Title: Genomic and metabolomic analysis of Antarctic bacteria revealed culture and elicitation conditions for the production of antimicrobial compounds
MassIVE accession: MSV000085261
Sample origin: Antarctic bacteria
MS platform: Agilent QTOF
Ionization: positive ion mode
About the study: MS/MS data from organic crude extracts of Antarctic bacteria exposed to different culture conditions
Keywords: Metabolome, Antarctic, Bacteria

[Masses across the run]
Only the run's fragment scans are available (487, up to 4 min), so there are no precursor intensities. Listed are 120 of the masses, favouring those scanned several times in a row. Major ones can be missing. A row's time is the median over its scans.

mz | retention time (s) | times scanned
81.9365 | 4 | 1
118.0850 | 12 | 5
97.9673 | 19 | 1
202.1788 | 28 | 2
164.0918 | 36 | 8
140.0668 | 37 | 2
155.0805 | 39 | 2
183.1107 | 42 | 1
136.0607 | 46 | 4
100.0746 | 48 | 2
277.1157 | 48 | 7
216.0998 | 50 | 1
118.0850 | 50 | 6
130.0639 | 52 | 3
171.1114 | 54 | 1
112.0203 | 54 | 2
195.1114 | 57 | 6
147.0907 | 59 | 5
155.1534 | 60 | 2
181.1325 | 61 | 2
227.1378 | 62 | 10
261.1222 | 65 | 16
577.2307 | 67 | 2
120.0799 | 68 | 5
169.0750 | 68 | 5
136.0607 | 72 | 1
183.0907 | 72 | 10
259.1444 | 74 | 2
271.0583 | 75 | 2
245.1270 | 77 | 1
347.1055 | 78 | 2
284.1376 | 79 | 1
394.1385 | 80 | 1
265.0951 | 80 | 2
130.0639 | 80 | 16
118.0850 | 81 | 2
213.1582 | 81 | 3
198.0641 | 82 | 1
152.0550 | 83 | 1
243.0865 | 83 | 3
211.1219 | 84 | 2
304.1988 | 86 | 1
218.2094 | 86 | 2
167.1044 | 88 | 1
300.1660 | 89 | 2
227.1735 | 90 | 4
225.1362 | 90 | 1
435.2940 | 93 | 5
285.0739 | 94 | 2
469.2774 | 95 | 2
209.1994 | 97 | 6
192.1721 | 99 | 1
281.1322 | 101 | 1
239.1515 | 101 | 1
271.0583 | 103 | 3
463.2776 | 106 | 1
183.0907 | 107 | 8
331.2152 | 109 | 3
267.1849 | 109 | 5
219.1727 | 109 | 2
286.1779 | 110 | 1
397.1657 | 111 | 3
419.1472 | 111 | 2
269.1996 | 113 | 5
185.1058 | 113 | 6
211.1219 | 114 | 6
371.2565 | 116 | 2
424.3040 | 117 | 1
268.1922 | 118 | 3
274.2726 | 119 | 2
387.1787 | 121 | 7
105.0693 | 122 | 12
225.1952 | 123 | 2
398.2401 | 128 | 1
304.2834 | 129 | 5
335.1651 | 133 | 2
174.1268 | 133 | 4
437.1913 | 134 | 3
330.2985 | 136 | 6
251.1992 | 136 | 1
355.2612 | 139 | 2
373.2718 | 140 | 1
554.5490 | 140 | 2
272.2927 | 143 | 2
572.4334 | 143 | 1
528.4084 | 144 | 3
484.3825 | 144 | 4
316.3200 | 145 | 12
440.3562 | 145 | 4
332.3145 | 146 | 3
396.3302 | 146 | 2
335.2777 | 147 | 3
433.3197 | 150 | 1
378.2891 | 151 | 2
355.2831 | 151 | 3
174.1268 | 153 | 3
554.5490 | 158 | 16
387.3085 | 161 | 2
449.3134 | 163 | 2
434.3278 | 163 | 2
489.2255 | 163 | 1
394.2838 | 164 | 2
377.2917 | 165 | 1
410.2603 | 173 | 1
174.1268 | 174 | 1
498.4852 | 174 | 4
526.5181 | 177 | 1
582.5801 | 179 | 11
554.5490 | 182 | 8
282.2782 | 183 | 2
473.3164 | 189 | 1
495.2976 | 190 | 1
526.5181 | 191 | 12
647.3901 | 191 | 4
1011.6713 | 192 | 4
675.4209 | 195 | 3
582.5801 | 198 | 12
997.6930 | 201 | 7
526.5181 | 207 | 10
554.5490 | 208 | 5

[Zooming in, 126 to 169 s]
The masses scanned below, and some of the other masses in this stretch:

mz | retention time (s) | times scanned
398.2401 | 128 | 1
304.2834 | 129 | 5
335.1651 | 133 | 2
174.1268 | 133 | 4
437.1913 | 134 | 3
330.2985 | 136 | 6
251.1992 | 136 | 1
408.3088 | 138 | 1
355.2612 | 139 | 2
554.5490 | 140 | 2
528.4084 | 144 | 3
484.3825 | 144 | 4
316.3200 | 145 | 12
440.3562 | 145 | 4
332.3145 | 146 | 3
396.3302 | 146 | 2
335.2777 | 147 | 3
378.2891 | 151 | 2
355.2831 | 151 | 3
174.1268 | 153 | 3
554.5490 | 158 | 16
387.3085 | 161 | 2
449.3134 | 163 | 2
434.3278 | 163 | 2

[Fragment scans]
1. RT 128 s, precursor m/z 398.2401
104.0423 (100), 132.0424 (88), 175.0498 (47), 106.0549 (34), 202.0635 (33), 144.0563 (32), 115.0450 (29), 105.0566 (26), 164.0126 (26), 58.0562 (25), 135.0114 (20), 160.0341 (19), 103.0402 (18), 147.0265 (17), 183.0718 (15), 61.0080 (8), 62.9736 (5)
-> Likely formula C21H33N3O3 ([M+Na]+, ion C21H33N3NaO3+). Another ion of the same compound would help confirm this.
Peaks: 103.0402 C4H7O3+; 183.0718 C6H12N2NaO3+

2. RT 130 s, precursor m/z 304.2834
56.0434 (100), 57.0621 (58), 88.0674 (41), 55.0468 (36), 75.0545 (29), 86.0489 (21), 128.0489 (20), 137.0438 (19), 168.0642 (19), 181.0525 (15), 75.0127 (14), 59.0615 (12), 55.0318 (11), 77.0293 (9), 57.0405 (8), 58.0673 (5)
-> Best ion formula, uncertain: C17H38NO3+. Another ion of the same compound would help confirm this. Much of the strong signal is not assigned to this ion.

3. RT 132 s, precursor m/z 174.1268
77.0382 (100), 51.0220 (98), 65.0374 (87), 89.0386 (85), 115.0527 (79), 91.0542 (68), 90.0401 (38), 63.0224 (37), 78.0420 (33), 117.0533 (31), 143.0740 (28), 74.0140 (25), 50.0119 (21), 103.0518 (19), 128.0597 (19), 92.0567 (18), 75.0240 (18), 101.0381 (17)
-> [M+H]+ of C12H15N; best candidate, uncertain: 2,2,4-Trimethyl-1,2-dihydroquinoline, CC1=CC(C)(C)Nc2ccccc21.
Peaks: 51.0220 C4H3+; 63.0224 C5H3+; 65.0374 C5H5+; 77.0382 C6H5+; 89.0386 C7H5+; 91.0542 C7H7+; 101.0381 C8H5+; 115.0527 C9H7+
Chance of each structure for C12H15N [M+H]+: 2,2,4-Trimethyl-1,2-dihydroquinoline, CC1=CC(C)(C)Nc2ccccc21, p=0.55; none of these, p=0.45

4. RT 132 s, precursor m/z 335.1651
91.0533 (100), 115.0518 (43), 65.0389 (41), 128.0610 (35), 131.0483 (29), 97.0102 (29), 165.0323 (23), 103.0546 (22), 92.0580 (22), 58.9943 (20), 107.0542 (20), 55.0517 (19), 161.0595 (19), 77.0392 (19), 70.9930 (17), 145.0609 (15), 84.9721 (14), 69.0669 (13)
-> By mass alone: 103.0546 C8H7+, 77.0392 C6H5+, 65.0389 C5H5+.

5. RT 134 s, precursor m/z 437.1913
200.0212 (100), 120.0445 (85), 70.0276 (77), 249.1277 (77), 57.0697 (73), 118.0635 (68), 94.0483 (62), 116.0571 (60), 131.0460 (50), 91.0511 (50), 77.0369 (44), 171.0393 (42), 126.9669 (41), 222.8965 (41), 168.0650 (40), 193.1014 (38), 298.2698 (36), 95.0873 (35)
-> Best ion formula, uncertain: C24H30NaO6+. This scan alone may not settle the call.
Peaks: 57.0697 C4H9+; 131.0460 C7H8NaO+; 193.1014 C15H13+; 249.1277 C18H17O+
Chance of each structure for C24H30O6 [M+Na]+: Eplerenone, COC(=O)C1CC2=CC(=O)CCC2(C)C23OC2CC2(C)C(CCC24CCC(=O)O4)C13, p=0.24; none of these, p=0.76

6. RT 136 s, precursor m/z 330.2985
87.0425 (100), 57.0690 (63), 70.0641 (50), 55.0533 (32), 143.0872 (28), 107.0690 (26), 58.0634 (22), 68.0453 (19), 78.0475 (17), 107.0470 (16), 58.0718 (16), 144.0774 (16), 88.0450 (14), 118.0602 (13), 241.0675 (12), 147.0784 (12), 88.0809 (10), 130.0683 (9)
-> Best ion formula, uncertain: C19H40NO3+.
Peaks: 55.0533 C4H7+; 57.0690 C4H9+; 58.0634 C3H8N+; 70.0641 C4H8N+; 87.0425 C4H7O2+; 107.0690 C4H11O3+

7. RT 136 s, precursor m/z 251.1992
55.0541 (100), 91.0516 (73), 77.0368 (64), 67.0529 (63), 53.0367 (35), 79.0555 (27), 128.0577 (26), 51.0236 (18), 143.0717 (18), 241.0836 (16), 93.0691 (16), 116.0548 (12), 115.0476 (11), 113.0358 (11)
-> Best ion formula, uncertain: C16H27O2+. This scan alone may not settle the call.
Peaks: 51.0236 C4H3+; 55.0541 C4H7+; 67.0529 C5H7+; 77.0368 C6H5+; 79.0555 C6H7+; 93.0691 C7H9+

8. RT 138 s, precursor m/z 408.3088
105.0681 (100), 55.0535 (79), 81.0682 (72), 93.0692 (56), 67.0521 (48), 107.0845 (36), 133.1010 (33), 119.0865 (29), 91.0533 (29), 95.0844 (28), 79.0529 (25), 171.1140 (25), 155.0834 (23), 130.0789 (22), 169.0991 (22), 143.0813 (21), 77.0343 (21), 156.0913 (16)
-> Likely formula C24H38O4 ([M+NH4]+, ion C24H42NO4+).
Peaks: 55.0535 C4H7+; 79.0529 C6H7+; 81.0682 C6H9+; 91.0533 C7H7+; 93.0692 C7H9+; 95.0844 C7H11+; 105.0681 C8H9+; 107.0845 C8H11+; 119.0865 C9H11+; 133.1010 C10H13+; 169.0991 C13H13+

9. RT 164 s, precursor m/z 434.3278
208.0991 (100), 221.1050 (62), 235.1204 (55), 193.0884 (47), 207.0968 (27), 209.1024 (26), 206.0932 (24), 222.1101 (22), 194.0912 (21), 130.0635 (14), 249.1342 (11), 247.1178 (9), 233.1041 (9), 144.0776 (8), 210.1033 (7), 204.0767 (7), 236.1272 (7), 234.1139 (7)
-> Tentative formulas, best first: C23H48NO4S+, score 0.23.

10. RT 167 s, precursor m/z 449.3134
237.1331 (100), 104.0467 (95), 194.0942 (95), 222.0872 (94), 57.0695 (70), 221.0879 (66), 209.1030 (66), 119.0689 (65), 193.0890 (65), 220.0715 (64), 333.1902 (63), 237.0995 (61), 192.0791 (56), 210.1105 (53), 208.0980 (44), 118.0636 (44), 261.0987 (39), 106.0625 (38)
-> By mass alone: 119.0689 C5H11O3+, 57.0695 C4H9+.

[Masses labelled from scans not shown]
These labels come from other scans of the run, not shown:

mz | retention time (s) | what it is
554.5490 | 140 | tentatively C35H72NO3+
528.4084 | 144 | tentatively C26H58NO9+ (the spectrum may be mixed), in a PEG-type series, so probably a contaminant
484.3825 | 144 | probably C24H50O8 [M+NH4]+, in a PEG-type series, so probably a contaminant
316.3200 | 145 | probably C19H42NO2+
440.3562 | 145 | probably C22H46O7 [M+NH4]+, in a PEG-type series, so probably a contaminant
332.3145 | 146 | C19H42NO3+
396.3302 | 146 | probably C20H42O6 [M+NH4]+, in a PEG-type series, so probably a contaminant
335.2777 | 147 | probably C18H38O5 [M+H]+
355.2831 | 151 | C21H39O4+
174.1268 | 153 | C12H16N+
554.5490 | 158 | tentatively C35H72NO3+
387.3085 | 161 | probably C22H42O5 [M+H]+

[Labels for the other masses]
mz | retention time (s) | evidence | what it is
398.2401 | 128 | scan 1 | probably C21H33N3O3 [M+Na]+
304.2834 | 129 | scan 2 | tentatively C17H38NO3+ (the spectrum may be mixed)
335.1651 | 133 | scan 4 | unlabelled
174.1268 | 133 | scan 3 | tentatively 2,2,4-Trimethyl-1,2-dihydroquinoline, C12H15N [M+H]+, usually a lab contaminant
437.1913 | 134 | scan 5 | tentatively C24H30NaO6+
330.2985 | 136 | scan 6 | tentatively C19H40NO3+
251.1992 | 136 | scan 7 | tentatively C16H27O2+
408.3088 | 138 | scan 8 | probably C24H38O4 [M+NH4]+
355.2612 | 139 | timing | probably [M+H-2H2O]+ of the molecule that gives 408.3088 (C24H38O4)
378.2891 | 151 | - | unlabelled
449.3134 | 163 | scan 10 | unlabelled
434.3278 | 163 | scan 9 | unlabelled

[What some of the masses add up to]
- At 138 s, 2 masses probably come from one molecule, C24H38O4: 408.3088 [M+NH4]+ and 355.2612 [M+H-2H2O]+.